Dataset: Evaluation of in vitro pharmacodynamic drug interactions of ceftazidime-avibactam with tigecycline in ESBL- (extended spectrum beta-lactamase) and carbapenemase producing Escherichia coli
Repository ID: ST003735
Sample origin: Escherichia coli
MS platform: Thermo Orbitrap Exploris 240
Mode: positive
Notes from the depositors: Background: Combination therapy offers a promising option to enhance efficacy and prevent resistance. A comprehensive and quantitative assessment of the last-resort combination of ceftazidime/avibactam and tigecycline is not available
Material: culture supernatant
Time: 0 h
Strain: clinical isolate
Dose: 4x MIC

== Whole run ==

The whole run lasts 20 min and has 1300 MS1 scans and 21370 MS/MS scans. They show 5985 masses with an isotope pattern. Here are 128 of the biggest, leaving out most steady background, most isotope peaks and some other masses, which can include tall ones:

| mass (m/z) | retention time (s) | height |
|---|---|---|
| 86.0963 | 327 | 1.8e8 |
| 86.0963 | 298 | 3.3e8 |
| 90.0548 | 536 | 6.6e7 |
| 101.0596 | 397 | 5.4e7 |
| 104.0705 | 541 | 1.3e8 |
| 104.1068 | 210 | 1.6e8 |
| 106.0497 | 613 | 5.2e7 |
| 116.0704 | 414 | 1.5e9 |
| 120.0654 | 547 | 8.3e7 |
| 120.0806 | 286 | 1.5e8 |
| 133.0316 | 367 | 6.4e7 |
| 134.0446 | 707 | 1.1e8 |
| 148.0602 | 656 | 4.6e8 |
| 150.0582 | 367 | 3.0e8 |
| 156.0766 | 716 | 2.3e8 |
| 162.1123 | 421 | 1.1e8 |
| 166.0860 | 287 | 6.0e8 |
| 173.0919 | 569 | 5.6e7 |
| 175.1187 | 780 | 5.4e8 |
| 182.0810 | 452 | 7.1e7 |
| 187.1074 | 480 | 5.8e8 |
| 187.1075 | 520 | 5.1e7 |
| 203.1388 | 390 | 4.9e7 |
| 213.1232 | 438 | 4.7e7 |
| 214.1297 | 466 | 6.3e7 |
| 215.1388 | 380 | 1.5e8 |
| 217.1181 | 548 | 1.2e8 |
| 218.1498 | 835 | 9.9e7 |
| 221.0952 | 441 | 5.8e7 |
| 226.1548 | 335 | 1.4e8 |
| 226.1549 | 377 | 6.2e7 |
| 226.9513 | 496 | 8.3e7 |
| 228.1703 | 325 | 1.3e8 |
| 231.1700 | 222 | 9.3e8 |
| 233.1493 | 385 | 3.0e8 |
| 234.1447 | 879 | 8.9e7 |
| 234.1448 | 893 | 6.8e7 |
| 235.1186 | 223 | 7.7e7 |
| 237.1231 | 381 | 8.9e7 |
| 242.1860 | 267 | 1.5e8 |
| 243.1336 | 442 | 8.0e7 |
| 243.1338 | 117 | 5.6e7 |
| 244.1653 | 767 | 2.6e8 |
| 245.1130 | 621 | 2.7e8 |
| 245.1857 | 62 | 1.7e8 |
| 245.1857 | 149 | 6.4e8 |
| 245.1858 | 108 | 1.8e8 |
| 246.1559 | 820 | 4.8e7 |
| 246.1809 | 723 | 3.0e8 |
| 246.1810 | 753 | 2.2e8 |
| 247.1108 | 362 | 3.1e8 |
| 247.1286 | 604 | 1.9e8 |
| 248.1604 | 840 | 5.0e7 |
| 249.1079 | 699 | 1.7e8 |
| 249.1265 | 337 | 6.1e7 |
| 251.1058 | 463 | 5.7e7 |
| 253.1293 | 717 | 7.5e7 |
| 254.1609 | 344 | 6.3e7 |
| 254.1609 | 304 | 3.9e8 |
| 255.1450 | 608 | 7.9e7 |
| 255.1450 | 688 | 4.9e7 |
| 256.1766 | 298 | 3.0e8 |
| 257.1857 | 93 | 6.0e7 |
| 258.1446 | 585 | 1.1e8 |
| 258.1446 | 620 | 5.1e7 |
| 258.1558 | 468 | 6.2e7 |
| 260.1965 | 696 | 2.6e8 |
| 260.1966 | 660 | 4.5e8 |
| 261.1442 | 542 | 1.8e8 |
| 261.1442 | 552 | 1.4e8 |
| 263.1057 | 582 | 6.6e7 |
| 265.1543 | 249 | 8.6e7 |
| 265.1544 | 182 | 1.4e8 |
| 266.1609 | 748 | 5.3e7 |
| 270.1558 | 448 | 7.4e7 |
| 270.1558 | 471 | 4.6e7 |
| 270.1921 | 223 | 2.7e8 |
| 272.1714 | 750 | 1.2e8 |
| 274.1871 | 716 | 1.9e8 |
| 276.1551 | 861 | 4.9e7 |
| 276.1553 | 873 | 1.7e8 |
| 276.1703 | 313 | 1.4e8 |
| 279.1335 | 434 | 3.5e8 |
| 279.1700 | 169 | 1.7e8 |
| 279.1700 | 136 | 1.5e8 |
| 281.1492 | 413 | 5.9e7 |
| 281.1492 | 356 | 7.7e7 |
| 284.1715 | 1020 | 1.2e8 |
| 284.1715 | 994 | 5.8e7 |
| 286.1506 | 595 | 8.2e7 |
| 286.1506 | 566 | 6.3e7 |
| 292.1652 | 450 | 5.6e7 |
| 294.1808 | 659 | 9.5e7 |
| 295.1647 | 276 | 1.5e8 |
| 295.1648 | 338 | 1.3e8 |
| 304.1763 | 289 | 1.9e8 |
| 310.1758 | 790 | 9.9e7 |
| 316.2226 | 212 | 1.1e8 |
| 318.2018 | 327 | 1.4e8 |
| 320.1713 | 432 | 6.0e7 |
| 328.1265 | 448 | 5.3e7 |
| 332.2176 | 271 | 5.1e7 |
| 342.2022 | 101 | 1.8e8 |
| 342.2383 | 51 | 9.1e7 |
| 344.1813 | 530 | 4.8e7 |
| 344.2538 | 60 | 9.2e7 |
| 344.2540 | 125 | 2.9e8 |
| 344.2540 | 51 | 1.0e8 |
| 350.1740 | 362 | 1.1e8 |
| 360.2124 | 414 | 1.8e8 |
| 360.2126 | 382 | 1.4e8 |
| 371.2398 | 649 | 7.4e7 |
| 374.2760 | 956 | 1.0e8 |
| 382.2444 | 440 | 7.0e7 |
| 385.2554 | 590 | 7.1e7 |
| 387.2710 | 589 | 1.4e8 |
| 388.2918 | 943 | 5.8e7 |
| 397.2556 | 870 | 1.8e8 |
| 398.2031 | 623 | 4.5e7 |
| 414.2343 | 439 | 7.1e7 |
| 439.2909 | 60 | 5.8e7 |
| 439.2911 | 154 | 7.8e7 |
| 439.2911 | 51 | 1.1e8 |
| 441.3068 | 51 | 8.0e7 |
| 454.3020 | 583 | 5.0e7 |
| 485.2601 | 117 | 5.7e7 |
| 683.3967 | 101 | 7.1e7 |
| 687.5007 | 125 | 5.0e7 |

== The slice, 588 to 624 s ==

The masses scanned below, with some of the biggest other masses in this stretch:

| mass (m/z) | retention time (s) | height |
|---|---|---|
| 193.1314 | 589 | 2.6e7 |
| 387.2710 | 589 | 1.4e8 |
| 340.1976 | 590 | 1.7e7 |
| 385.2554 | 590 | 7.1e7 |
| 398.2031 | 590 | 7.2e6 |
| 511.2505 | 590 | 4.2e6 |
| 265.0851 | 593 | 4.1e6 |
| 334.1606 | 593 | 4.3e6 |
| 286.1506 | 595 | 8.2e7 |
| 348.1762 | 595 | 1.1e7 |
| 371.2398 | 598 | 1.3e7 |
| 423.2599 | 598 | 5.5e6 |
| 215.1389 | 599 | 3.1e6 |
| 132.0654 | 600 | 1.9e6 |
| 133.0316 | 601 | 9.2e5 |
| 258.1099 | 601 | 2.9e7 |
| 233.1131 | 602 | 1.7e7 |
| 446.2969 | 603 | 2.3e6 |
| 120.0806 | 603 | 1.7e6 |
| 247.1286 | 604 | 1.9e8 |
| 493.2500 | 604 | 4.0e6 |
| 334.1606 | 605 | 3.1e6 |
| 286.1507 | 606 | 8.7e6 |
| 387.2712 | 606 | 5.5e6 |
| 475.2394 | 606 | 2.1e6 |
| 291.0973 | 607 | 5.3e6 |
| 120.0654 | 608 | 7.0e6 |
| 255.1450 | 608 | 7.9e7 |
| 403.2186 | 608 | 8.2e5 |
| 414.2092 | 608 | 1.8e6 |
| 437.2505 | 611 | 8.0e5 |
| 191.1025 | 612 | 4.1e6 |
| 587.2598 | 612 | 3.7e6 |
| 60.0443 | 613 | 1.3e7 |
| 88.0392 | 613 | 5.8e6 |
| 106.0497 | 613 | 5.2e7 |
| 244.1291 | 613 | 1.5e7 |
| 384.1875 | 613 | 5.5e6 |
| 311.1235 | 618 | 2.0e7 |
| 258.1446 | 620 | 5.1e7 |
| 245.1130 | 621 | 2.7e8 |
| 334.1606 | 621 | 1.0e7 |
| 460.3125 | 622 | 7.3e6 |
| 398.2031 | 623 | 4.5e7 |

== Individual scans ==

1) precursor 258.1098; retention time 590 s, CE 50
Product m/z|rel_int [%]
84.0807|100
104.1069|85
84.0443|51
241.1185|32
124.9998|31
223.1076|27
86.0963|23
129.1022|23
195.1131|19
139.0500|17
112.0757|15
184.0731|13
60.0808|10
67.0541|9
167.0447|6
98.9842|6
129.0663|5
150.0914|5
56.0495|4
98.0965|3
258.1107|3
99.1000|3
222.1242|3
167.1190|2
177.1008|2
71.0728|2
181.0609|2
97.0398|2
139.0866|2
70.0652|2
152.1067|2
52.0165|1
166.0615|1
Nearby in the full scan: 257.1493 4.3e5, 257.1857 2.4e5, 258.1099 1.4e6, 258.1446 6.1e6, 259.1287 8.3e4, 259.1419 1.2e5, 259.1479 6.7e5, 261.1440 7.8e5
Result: Ion formula C8H21NO6P+; adduct and structure open. Confidence 0.95.
Peaks:
258.1107 precursor
184.0731 C5H15NO4P+ loss of C3H6O2
124.9998 C2H6O4P+
112.0757 C6H10NO+
104.1069 C5H14NO+
98.9842 H4O4P+
86.0963 C5H12N+
84.0807 C5H10N+
84.0443 C4H6NO+
67.0541 C5H7+
60.0808 C3H10N+

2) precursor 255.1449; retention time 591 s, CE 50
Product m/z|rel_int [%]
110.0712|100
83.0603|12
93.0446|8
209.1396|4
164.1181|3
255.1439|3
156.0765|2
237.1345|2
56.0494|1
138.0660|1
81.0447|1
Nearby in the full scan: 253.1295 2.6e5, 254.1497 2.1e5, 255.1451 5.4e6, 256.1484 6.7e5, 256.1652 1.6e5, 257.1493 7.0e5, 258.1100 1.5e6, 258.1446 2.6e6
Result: Formula C11H18N4O3, ion [M+H]+. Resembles histidyl-dl-valine (CC(C)C(NC(=O)C(N)Cc1c[nH]cn1)C(=O)O) but not peak for peak; possibly an isomer.
Peaks:
255.1439 precursor
237.1345 C11H17N4O2+ loss of H2O
209.1396 C10H17N4O+ loss of CH2O2
164.1181 C9H14N3+ loss of C2H5NO3
156.0765 C6H10N3O2+ loss of C5H9NO
138.0660 C6H8N3O+
110.0712 C5H8N3+
93.0446 C5H5N2+
83.0603 C4H7N2+

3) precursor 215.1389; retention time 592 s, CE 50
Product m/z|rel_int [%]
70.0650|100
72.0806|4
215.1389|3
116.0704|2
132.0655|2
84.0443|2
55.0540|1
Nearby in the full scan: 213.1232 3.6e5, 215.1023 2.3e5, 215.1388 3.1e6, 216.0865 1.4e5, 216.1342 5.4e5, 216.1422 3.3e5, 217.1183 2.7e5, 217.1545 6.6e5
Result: [M+H]+ of C10H18N2O3; probably H-Pro-Val-OH, CC(C)C(NC(=O)C1CCCN1)C(=O)O or a near isomer. Confidence 0.78.
Peaks:
215.1389 precursor
72.0806 C4H10N+
70.0650 C4H8N+

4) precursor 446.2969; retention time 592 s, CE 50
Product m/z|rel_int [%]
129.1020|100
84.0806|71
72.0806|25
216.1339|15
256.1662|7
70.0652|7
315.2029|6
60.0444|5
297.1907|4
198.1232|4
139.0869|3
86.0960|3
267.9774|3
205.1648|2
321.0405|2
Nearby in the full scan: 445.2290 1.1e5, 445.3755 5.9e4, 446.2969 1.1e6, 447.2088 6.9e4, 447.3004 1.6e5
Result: Likely formula C20H39N5O6 ([M+H]+, ion C20H40N5O6+). Confidence 0.99.
Peaks:
315.2029 C14H27N4O4+
256.1662 C12H22N3O3+
216.1339 C9H18N3O3+
198.1232 C9H16N3O2+
129.1020 C6H13N2O+
84.0806 C5H10N+
72.0806 C4H10N+
70.0652 C4H8N+
60.0444 C2H6NO+

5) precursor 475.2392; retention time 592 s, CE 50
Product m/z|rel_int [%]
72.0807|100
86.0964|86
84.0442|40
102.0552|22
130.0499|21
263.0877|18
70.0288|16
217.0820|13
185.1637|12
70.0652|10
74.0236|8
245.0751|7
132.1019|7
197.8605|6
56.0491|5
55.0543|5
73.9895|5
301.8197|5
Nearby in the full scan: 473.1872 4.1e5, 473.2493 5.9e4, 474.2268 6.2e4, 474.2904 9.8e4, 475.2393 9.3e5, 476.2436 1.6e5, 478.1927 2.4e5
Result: Likely formula C20H34N4O9 ([M+H]+, ion C20H35N4O9+). Confidence 0.99. Class: Polypeptides.
Peaks:
263.0877 C9H15N2O7+
217.0820 C8H13N2O5+
185.1637 C10H21N2O+
132.1019 C6H14NO2+
130.0499 C5H8NO3+
102.0552 C4H8NO2+
86.0964 C5H12N+
84.0442 C4H6NO+
74.0236 C2H4NO2+
72.0807 C4H10N+
70.0652 C4H8N+
70.0288 C3H4NO+
56.0491 C3H6N+
55.0543 C4H7+

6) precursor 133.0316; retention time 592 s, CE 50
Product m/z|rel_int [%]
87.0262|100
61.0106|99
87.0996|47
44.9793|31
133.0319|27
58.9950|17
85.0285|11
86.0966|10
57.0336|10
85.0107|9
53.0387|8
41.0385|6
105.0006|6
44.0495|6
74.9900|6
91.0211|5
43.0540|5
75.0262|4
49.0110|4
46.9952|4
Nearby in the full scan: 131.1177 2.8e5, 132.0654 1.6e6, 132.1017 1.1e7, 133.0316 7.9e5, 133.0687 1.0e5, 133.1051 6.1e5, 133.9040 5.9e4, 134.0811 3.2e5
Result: Likely formula C5H8O2S ([M+H]+, ion C5H9O2S+). Confidence 0.73.
Chance of each structure for C5H8O2S [M+H]+:
3-methylsulfanyloxolan-2-one, CSC1CCOC1=O 0.19
something else 0.81
Peaks:
133.0319 precursor
105.0006 C3H5O2S+ loss of C2H4
91.0211 C3H7OS+ loss of C2H2O
87.0262 C4H7S+ loss of CH2O2
85.0285 C4H5O2+ loss of CH4S
85.0107 C4H5S+ loss of CH4O2
75.0262 C3H7S+ loss of C2H2O2
74.9900 C2H3OS+ loss of C3H6O
61.0106 C2H5S+ loss of C3H4O2
58.9950 C2H3S+ loss of C3H6O2
57.0336 C3H5O+ loss of C2H4OS
53.0387 C4H5+ loss of CH4O2S
44.9793 CHS+ loss of C4H8O2
43.0540 C3H7+ loss of C2H2O2S
41.0385 C3H5+ loss of C2H4O2S

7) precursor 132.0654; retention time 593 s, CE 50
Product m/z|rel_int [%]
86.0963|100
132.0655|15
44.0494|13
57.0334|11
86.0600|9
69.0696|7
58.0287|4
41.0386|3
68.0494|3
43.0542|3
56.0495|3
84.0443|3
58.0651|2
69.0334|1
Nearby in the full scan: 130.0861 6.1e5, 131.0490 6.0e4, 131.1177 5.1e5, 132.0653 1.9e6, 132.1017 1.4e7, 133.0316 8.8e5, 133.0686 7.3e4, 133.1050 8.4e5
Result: Ion formula C5H10NO3+; adduct and structure open. Much of the strong signal is not assigned to this ion. The spectrum may be mixed.

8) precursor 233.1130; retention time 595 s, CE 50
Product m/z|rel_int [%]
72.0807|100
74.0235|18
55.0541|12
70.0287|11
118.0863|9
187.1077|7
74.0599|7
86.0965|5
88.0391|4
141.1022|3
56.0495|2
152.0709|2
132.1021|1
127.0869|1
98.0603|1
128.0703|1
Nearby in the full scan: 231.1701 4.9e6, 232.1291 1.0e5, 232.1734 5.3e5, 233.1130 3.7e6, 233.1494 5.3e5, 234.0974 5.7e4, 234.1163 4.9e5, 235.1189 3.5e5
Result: Tentatively Aspartyl-Valine, CC(C)C(NC(=O)C(N)CC(=O)O)C(=O)O or a related isomer (C9H16N2O5, [M+H]+). Confidence 0.67.
Chance of each structure for C9H16N2O5 [M+H]+:
CC(C)C(NC(=O)CC(N)C(=O)O)C(=O)O 0.13
Aspartyl-Valine, CC(C)C(NC(=O)C(N)CC(=O)O)C(=O)O 0.13
something else 0.74
Peaks:
187.1077 C8H15N2O3+ loss of CH2O2
118.0863 C5H12NO2+
88.0391 C3H6NO2+
86.0965 C5H12N+
74.0599 C3H8NO+
74.0235 C2H4NO2+
72.0807 C4H10N+
70.0287 C3H4NO+
55.0541 C4H7+

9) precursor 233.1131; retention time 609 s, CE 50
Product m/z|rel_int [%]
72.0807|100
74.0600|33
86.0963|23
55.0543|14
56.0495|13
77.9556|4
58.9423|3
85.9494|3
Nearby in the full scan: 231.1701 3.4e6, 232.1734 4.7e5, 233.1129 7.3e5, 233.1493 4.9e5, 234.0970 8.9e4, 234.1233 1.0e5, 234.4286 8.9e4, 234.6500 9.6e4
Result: Tentatively Aspartyl-Valine, CC(C)C(NC(=O)C(N)CC(=O)O)C(=O)O or a related isomer (C9H16N2O5, [M+H]+). Confidence 0.63.
Chance of each structure for C9H16N2O5 [M+H]+:
CC(C)C(NC(=O)CC(N)C(=O)O)C(=O)O 0.13
Aspartyl-Valine, CC(C)C(NC(=O)C(N)CC(=O)O)C(=O)O 0.13
something else 0.74
Peaks:
86.0963 C5H12N+
74.0600 C3H8NO+
72.0807 C4H10N+
56.0495 C3H6N+
55.0543 C4H7+

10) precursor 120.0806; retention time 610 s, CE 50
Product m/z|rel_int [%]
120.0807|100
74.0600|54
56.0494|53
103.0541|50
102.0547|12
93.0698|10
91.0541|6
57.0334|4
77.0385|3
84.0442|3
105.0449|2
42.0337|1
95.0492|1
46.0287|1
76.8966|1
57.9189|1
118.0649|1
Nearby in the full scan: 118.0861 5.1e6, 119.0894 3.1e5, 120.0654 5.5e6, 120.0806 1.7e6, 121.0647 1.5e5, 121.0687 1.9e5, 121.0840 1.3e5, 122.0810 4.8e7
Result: Ion formula C8H10N+; adduct and structure open. Confidence 1.00. The spectrum may be mixed.
Peaks:
120.0807 precursor
103.0541 C8H7+ loss of NH3
93.0698 C7H9+ loss of HCN
91.0541 C7H7+ loss of CH3N
77.0385 C6H5+ loss of C2H5N
56.0494 C3H6N+ loss of C5H4

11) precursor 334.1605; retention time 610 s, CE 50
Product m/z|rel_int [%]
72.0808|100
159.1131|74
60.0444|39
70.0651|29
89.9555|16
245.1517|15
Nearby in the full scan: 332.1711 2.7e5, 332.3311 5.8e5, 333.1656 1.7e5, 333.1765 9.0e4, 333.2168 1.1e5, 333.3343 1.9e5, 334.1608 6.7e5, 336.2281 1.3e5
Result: Tentatively Ser-Val-Glu, CC(C)C(NC(=O)C(N)CO)C(=O)NC(CCC(=O)O)C(=O)O or a related isomer (C13H23N3O7, [M+H]+). Confidence 0.54.
Peaks:
159.1131 C7H15N2O2+
72.0808 C4H10N+
70.0651 C4H8N+
60.0444 C2H6NO+

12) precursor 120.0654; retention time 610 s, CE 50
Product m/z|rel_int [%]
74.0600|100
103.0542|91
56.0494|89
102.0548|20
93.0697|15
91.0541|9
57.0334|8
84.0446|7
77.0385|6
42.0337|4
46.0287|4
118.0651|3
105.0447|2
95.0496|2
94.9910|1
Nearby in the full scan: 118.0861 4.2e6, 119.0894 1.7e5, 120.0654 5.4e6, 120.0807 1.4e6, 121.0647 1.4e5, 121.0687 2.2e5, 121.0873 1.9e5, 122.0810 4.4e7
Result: [M+H]+ of C4H9NO3; best candidate, uncertain: threonine, CC(O)C(N)C(=O)O. Confidence 0.59.
Chance of each structure for C4H9NO3 [M+H]+:
threonine, CC(O)C(N)C(=O)O 0.59
O=C(O)CNCCO 0.07
something else 0.34
Peaks:
102.0548 C4H8NO2+ loss of H2O
84.0446 C4H6NO+ loss of 2 H2O
74.0600 C3H8NO+ loss of CH2O2
57.0334 C3H5O+ loss of CH5NO2
56.0494 C3H6N+ loss of CH2O2 + H2O

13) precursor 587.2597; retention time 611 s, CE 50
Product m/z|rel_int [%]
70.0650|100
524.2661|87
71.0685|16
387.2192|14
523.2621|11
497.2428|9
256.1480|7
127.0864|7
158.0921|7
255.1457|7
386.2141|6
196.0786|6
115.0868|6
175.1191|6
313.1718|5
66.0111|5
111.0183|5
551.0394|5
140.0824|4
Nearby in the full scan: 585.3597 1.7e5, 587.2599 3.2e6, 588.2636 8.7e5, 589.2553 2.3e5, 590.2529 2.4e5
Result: Likely formula C23H38N8O8S ([M+H]+, ion C23H39N8O8S+). This scan alone may not settle the call. Confidence 0.75.
Chance of each structure for C23H38N8O8S [M+H]+:
CS(=O)CCC(NC(=O)C1CCC(=O)N1)C(=O)NCC(=O)N1CCCC1C(=O)NC(CCCNC(=N)N)C(=O)O (in silico) 0.11
something else 0.89
Peaks:
523.2621 C22H35N8O7+ loss of CH4OS
386.2141 C15H28N7O5+
313.1718 C10H25N4O7+
256.1480 C12H22N3OS+
255.1457 C11H19N4O3+
175.1191 C6H15N4O2+
158.0921 C6H12N3O2+
140.0824 C6H10N3O+
127.0864 C6H11N2O+
115.0868 C5H11N2O+
111.0183 C4H3N2O2+
70.0650 C4H8N+

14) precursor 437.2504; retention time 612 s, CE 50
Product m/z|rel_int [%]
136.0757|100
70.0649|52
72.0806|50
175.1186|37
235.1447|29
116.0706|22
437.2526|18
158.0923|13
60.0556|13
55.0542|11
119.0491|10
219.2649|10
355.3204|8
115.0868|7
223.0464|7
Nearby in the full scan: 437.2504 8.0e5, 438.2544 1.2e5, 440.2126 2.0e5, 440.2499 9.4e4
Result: Tentatively Tyr-Val-Arg, CC(C)C(NC(=O)C(N)Cc1ccc(O)cc1)C(=O)NC(CCCN=C(N)N)C(=O)O or a related isomer (C20H32N6O5, [M+H]+). Confidence 0.51.
Chance of each structure for C20H32N6O5 [M+H]+:
Tyr-Val-Arg, CC(C)C(NC(=O)C(N)Cc1ccc(O)cc1)C(=O)NC(CCCN=C(N)N)C(=O)O 0.24
something else 0.76
Peaks:
437.2526 precursor
235.1447 C13H19N2O2+
223.0464 C8H7N4O4+
175.1186 C6H15N4O2+
158.0923 C6H12N3O2+
136.0757 C8H10NO+
119.0491 C8H7O+
116.0706 C5H10NO2+
115.0868 C5H11N2O+
72.0806 C4H10N+
70.0649 C4H8N+
55.0542 C4H7+

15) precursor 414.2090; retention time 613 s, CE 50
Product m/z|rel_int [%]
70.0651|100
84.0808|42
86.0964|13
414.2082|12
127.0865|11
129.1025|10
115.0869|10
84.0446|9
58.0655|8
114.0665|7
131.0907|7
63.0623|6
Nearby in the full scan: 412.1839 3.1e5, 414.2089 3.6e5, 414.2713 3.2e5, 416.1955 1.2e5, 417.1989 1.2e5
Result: Small ions: 129.1025 C6H13N2O+, 127.0865 C6H11N2O+, 115.0869 C5H11N2O+, 114.0665 C4H8N3O+, 86.0964 C5H12N+, 84.0808 C5H10N+, 84.0446 C4H6NO+, 70.0651 C4H8N+, 58.0655 C3H8N+. Possible markers: 84.0808 (lysine or pipecolate immonium), 70.0651 (proline immonium).

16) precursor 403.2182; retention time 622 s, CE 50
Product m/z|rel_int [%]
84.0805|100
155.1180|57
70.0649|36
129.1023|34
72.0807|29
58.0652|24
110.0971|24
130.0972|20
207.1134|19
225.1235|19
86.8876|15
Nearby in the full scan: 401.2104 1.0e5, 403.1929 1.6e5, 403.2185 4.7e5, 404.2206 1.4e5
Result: Tentative formulas, best first: C17H31N4O7+, score 0.86. Top candidate: [M+H]+ of C17H30N4O7. Assuming C17H31N4O7+: assigned ions: 225.1235 C11H17N2O3+, 207.1134 C11H15N2O2+, 155.1180 C8H15N2O+, 130.0972 C5H12N3O+, 129.1023 C6H13N2O+, 110.0971 C7H12N+, 84.0805 C5H10N+, 72.0807 C4H10N+, 70.0649 C4H8N+, 58.0652 C3H8N+.

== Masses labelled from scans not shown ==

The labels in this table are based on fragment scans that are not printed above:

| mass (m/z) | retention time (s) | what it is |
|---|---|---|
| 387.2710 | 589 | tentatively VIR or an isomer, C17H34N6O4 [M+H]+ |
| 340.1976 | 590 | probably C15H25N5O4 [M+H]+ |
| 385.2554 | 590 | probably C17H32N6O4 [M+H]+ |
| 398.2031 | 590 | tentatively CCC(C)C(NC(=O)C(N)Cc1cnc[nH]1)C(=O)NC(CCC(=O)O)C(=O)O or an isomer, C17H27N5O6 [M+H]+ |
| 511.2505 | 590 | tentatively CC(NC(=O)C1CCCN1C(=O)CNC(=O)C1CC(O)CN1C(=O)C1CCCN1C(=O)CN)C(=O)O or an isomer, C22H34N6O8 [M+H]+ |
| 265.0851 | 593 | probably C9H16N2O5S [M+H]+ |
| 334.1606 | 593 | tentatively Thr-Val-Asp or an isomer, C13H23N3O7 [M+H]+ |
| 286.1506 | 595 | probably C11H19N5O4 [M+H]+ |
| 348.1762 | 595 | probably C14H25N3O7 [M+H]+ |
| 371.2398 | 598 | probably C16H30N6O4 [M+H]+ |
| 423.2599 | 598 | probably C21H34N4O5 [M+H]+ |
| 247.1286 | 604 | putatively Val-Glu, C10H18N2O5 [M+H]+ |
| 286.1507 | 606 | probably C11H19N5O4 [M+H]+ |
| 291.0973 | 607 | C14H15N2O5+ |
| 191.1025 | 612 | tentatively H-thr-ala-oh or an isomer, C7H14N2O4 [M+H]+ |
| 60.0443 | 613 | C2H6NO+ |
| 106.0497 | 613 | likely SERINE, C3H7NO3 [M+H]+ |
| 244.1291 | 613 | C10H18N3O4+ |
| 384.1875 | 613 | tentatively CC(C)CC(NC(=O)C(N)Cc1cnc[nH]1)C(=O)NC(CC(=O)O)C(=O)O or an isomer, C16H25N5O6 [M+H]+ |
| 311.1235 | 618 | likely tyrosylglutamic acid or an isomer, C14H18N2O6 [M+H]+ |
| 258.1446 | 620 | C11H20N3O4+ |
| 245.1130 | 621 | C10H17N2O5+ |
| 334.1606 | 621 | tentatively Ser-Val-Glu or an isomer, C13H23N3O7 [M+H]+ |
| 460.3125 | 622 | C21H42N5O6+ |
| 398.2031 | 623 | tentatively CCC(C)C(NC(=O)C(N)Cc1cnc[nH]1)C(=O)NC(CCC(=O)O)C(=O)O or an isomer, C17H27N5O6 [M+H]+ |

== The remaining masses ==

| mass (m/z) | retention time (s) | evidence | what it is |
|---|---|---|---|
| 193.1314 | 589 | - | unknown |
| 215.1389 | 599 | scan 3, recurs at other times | likely H-Pro-Val-OH or an isomer, C10H18N2O3 [M+H]+ (perhaps background, or a peak's tail) |
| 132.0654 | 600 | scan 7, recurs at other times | probably C5H10NO3+ (the spectrum may be mixed) (perhaps background, or a peak's tail) |
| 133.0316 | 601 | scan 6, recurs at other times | probably C5H8O2S [M+H]+ (perhaps background, or a peak's tail) |
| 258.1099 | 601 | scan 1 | C8H21NO6P+ |
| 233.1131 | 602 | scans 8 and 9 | tentatively Aspartyl-Valine or an isomer, C9H16N2O5 [M+H]+ |
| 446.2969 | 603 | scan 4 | probably C20H39N5O6 [M+H]+ |
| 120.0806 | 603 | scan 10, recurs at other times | C8H10N+ (the spectrum may be mixed) (perhaps background, or a peak's tail) |
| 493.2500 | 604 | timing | probably [2M+H]+ of the molecule that gives 247.1286 (putatively Val-Glu) |
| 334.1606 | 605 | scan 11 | tentatively Ser-Val-Glu or an isomer, C13H23N3O7 [M+H]+ |
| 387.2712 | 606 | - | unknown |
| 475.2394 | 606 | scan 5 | probably C20H34N4O9 [M+H]+ |
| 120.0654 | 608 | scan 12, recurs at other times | tentatively threonine, C4H9NO3 [M+H]+ (perhaps background, or a peak's tail) |
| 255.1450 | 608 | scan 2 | tentatively histidyl-dl-valine or an isomer, C11H18N4O3 [M+H]+ |
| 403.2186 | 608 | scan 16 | unknown |
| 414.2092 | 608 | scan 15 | unknown |
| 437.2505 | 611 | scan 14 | tentatively Tyr-Val-Arg or an isomer, C20H32N6O5 [M+H]+ |
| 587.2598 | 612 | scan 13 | probably C23H38N8O8S [M+H]+ |
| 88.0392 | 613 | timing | probably [M+H-H2O]+ of the molecule that gives 106.0497 (likely SERINE) |

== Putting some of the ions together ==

- At 604 s, 2 masses probably come from one molecule, putatively Val-Glu (C10H18N2O5): 247.1286 [M+H]+ and 493.2500 [2M+H]+.
- At 613 s, 2 masses probably come from one molecule, likely SERINE (C3H7NO3): 106.0497 [M+H]+ and 88.0392 [M+H-H2O]+.